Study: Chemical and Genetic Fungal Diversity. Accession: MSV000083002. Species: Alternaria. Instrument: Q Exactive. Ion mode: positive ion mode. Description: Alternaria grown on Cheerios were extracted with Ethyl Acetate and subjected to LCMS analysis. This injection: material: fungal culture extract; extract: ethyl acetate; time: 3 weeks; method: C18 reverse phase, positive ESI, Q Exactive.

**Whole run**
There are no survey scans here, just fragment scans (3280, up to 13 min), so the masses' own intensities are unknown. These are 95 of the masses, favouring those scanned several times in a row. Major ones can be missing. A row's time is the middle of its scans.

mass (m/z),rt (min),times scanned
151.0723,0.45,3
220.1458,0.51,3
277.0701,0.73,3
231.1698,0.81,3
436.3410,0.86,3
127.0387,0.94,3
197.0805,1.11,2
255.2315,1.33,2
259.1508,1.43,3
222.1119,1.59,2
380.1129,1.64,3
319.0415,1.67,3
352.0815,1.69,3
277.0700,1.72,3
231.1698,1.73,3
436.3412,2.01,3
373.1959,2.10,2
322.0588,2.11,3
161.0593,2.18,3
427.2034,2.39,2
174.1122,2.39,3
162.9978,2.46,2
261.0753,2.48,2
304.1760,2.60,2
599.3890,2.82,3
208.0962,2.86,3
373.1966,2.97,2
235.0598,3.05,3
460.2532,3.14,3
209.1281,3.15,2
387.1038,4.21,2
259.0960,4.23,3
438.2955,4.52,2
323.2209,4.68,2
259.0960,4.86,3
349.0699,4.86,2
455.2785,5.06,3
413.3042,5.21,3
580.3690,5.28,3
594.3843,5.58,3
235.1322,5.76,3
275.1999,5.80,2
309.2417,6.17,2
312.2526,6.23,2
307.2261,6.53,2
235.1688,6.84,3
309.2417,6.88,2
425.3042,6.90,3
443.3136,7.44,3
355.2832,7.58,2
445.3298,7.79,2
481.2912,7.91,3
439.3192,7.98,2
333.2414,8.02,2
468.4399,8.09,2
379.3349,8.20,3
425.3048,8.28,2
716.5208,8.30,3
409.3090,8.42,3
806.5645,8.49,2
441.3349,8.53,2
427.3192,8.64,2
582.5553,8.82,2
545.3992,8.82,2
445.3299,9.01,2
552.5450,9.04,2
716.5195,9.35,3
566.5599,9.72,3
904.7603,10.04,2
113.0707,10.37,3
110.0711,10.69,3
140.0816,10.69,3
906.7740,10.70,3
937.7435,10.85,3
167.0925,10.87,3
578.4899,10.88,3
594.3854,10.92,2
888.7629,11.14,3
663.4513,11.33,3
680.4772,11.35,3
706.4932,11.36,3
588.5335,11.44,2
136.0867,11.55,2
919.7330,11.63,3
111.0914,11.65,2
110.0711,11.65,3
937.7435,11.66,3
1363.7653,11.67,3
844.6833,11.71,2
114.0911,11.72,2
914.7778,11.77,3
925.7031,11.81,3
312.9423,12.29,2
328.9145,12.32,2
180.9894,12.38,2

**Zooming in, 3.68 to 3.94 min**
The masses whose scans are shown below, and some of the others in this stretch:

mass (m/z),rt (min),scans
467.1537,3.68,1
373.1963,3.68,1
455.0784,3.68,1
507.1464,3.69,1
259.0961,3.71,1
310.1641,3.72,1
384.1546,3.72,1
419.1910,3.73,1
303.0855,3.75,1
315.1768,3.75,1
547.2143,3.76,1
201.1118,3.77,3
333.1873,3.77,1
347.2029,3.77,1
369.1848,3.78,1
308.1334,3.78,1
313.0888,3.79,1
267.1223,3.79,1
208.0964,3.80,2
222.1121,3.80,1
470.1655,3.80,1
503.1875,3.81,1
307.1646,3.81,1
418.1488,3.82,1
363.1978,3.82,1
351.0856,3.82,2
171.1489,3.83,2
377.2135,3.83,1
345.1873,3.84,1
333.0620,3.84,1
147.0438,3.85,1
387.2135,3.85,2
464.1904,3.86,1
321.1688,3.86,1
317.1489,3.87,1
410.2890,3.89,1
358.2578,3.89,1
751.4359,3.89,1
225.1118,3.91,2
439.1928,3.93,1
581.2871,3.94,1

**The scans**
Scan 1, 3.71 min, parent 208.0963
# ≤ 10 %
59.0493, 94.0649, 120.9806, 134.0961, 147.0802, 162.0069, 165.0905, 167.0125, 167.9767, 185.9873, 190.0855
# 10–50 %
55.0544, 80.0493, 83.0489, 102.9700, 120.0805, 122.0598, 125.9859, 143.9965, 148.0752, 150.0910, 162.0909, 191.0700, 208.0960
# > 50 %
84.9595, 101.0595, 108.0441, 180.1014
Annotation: Composition C11H14NO3+; not identified further.
Candidates, with the chance of each:
- 5-[2-formyl-5-(hydroxymethyl)pyrrol-1-yl]pentanoic acid, O=Cc1ccc(CO)n1CCCCC(=O)O as [M+H-H2O]+ (in silico), p=0.06
- CC(C)C1C(=O)OCc2ccc(C=O)n21 as [M+H]+, p=0.06
- CC(CC(=O)O)Cn1c(C=O)ccc1CO as [M+H-H2O]+ (in silico), p=0.03
- other, p=0.85

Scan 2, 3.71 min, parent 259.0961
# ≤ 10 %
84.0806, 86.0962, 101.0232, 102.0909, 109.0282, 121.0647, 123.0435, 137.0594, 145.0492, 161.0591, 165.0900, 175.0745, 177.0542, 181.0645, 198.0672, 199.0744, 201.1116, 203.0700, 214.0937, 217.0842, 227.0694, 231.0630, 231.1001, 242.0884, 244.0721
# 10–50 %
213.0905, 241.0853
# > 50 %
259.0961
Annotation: C15H15O4+; most likely C15H14O4 as [M+H]+. No structure assigned.

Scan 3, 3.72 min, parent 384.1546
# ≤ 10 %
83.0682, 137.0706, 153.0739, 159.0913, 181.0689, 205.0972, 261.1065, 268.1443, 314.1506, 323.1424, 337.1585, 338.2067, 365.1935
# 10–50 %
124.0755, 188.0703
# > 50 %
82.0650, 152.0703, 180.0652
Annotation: Peaks explained: 205.0972 C11H13N2O2+, 188.0703 C11H10NO2+, 180.0652 C9H10NO3+, 152.0703 C8H10NO2+, 124.0755 C7H10NO+, 82.0650 C5H8N+. Best ion formula, uncertain: C20H22N3O5+. Likely class: Carboxylic acids and derivatives.

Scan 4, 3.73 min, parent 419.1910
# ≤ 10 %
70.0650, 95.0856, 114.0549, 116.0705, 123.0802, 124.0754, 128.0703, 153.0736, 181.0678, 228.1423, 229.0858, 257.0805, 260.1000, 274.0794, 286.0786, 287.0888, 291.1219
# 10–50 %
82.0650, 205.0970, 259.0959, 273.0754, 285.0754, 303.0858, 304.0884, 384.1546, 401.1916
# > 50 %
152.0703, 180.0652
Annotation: Candidate ion formulas, none certain: C20H27N4O6+, score 0.47. Losses from the precursor: H2O + NH3 to 384.1546. By mass alone: 152.0703 C8H10NO2+, 124.0754 C7H10NO+, 123.0802 C8H11O+, 114.0549 C5H8NO2+, 82.0650 C5H8N+.

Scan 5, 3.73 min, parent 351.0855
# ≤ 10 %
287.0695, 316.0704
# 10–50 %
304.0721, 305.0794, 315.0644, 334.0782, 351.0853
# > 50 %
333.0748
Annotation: C20H15O6+; most likely C20H14O6 as [M+H]+. No structure assigned.
Candidates for C20H14O6 [M+H]+, with the chance of each:
- 4,7,8,9,10-pentahydroxy-8,9-dihydro-7H-perylen-3-one, O=C1C=Cc2c3ccc(O)c4c3c(c3ccc(O)c1c23)C(O)C(O)C4O, p=0.23
- Stemphyltoxin II, O=C1CCC2(O)c3c(ccc(O)c31)-c1ccc(O)c3c1C2C1OC1C3=O, p=0.20
- Alteichin, O=C1CC(O)C2c3c(ccc(O)c31)-c1ccc(O)c3c1C2(O)C=CC3=O, p=0.16
- other, p=0.41

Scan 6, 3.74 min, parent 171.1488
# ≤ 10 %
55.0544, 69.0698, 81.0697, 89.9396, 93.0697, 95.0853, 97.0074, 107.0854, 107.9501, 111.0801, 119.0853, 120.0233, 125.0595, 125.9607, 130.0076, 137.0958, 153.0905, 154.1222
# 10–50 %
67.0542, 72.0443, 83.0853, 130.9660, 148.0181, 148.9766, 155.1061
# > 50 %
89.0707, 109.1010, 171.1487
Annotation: C9H19N2O+; most likely C9H18N2O as [M+H]+. No structure assigned.

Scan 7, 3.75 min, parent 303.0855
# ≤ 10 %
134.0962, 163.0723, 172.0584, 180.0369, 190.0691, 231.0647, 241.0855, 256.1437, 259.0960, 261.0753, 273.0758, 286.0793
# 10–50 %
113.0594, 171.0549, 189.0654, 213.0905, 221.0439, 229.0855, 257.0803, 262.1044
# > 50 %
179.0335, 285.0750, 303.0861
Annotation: Composition C16H15O6+; not identified further. Likely class: Benzofurans.

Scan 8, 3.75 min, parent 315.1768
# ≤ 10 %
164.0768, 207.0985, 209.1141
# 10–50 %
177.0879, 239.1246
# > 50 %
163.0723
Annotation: Composition C12H23N6O4+; not identified further. Another ion of the same compound would help confirm this.

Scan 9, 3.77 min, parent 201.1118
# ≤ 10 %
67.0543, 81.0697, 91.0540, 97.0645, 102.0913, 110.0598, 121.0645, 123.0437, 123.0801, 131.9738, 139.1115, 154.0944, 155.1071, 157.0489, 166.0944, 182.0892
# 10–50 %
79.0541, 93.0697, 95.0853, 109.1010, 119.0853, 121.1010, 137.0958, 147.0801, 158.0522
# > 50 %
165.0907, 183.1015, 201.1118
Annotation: Composition C10H17O4+; not identified further.

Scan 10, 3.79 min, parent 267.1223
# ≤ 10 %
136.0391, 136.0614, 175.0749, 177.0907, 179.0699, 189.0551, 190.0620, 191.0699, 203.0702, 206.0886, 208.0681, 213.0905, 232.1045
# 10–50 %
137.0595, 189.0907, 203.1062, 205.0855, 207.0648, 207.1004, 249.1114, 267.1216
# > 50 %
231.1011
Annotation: Assigned ions: 231.1011 C14H15O3+, 207.0648 C11H11O4+, 189.0907 C12H13O2+. Composition C14H19O5+; not identified further.

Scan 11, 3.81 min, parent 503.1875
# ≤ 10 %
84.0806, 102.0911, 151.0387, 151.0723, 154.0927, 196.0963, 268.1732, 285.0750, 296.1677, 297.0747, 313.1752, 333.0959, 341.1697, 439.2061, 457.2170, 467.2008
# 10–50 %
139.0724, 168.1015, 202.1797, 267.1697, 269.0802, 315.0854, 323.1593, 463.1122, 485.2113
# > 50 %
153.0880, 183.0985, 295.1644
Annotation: By mass alone: 84.0806 C5H10N+.

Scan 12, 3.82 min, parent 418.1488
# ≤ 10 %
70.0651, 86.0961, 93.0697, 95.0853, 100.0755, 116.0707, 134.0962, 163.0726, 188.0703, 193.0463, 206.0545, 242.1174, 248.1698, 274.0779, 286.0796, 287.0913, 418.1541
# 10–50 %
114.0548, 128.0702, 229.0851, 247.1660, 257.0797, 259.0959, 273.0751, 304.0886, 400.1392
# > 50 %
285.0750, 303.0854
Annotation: Assigned ions: 400.1392 C21H22NO7+, 303.0854 C16H15O6+, 285.0750 C16H13O5+, 273.0751 C15H13O5+, 259.0959 C15H15O4+, 128.0702 C6H10NO2+. C21H24NO8+; most likely C21H23NO8 as [M+H]+. No structure assigned.

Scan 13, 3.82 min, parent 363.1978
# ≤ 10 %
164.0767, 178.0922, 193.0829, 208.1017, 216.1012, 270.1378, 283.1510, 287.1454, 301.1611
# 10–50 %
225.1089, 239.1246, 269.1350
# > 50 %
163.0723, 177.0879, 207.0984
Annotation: C13H27N6O6+; most likely C13H26N6O6 as [M+H]+. No structure assigned. Likely class: Organonitrogen compounds.
Candidates for C13H26N6O6 [M+H]+, with the chance of each:
- COCN(CO)c1nc(N(CO)COC)nc(N(COC)COC)n1, p=0.46
- COCN(COC)c1nc(N(CO)CO)nc(N(COC)COC)n1, p=0.23
- other, p=0.31

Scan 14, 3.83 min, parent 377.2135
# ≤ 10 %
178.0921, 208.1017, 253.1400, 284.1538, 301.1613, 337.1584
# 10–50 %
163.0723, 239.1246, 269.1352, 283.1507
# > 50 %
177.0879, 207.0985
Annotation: [M+H]+ of C14H28N6O6; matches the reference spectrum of COCN(CO)c1nc(N(COC)COC)nc(N(COC)COC)n1.

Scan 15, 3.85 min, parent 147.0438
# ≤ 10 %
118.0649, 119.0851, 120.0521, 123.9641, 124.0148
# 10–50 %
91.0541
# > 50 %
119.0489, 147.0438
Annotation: Assigned product ions: 119.0489 C8H7O+, 91.0541 C7H7+. Composition C9H7O2+; not identified further.

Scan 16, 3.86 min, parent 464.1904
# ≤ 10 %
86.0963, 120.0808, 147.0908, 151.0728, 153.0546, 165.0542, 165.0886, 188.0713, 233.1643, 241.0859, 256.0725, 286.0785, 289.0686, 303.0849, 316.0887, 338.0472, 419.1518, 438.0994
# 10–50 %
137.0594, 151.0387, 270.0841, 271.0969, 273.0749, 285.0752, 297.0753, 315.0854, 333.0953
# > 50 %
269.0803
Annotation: Assigned ions: 315.0854 C17H15O6+, 269.0803 C16H13O4+. C23H30NO9+; most likely C23H26O9 as [M+NH4]+. No structure assigned.

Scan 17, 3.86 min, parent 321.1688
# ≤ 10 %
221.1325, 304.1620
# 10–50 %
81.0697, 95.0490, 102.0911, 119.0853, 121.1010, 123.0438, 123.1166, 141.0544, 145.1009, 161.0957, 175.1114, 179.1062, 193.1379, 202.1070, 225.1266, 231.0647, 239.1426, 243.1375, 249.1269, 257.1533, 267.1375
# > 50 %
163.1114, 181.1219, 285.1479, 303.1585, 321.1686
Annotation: C18H25O5+; most likely C18H24O5 as [M+H]+. No structure assigned.
Candidates for C18H24O5 [M+H]+, with the chance of each:
- CC12CCC3C(CCC4(O)C(O)C(=O)C=CC34O)C1CCC2=O, p=0.04
- Tricycloalternarene L, CC(CCC(=O)O)C1=CCC2(C)OC3=C(CC12)C(=O)CCC3O, p=0.03
- Tricycloalternarene a, CC(CCC(=O)O)C1=CCC2(C)OC3=C(CC12)C(=O)C(O)CC3, p=0.03
- other, p=0.90

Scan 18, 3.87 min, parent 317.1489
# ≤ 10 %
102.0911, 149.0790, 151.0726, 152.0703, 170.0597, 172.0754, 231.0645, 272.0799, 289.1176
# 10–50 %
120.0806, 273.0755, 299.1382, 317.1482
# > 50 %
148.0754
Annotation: Assigned ions: 299.1382 C17H19N2O3+, 172.0754 C11H10NO+, 170.0597 C11H8NO+, 148.0754 C9H10NO+, 120.0806 C8H10N+. Best ion formula, uncertain: C17H21N2O4+.

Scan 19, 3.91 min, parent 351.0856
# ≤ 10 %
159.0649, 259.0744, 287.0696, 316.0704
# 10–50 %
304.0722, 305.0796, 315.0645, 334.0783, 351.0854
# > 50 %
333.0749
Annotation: Fragment formulas: 333.0749 C20H13O5+, 315.0645 C20H11O4+, 305.0796 C19H13O4+. C20H15O6+; most likely C20H14O6 as [M+H]+. No structure assigned.
Candidates for C20H14O6 [M+H]+, with the chance of each:
- 4,7,8,9,10-pentahydroxy-8,9-dihydro-7H-perylen-3-one, O=C1C=Cc2c3ccc(O)c4c3c(c3ccc(O)c1c23)C(O)C(O)C4O, p=0.23
- Stemphyltoxin II, O=C1CCC2(O)c3c(ccc(O)c31)-c1ccc(O)c3c1C2C1OC1C3=O, p=0.20
- Alteichin, O=C1CC(O)C2c3c(ccc(O)c31)-c1ccc(O)c3c1C2(O)C=CC3=O, p=0.16
- other, p=0.41

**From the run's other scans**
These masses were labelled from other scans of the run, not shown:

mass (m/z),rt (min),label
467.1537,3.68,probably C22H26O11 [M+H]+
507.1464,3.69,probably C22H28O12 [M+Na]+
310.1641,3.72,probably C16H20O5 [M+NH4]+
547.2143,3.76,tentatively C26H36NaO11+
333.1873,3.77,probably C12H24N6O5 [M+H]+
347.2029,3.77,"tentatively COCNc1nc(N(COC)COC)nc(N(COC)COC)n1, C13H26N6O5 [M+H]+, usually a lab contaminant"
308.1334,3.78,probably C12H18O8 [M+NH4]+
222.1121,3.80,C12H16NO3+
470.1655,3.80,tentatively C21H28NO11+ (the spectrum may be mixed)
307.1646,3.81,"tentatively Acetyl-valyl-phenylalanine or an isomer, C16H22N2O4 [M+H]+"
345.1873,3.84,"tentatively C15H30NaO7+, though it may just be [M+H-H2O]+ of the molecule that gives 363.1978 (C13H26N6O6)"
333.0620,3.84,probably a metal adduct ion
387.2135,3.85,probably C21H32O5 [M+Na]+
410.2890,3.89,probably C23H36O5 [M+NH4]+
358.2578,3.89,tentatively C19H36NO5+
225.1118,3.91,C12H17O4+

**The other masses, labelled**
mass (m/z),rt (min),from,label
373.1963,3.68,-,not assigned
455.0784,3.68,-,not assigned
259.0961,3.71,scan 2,probably C15H14O4 [M+H]+
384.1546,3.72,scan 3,tentatively C20H22N3O5+
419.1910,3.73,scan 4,not assigned
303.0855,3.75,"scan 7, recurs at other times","C16H15O6+ (perhaps background, or a peak's tail)"
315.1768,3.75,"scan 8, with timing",probably [M+H-H2O]+ of the molecule that gives 333.1873 (C12H24N6O5)
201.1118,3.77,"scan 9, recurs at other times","C10H17O4+ (perhaps background, or a peak's tail)"
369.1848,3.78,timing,"probably [M+Na]+ of the molecule that gives 347.2029 (tentatively COCNc1nc(N(COC)COC)nc(N(COC)COC)n1), usually a lab contaminant"
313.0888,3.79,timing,probably [M+Na]+ of the molecule that gives 308.1334 (C12H18O8)
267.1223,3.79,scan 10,C14H19O5+
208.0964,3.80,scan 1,C11H14NO3+
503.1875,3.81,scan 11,not assigned
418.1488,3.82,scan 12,probably C21H23NO8 [M+H]+
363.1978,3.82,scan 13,probably C13H26N6O6 [M+H]+
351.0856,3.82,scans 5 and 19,probably C20H14O6 [M+H]+
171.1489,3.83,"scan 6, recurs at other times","probably C9H18N2O [M+H]+ (perhaps background, or a peak's tail)"
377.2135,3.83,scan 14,"putatively COCN(CO)c1nc(N(COC)COC)nc(N(COC)COC)n1, C14H28N6O6 [M+H]+, usually a lab contaminant"
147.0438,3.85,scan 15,C9H7O2+
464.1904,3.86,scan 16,probably C23H26O9 [M+NH4]+
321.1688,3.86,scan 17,probably C18H24O5 [M+H]+
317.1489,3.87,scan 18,tentatively C17H21N2O4+
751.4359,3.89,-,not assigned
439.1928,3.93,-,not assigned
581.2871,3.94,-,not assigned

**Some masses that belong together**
- At 3.77 min, 2 masses probably come from one molecule, C12H24N6O5: 333.1873 [M+H]+ and 315.1768 [M+H-H2O]+.
- At 3.77 min, 2 masses probably come from one molecule, tentatively COCNc1nc(N(COC)COC)nc(N(COC)COC)n1 (C13H26N6O5), usually a lab contaminant: 347.2029 [M+H]+ and 369.1848 [M+Na]+.
- At 3.78 min, 2 masses probably come from one molecule, C12H18O8: 308.1334 [M+NH4]+ and 313.0888 [M+Na]+.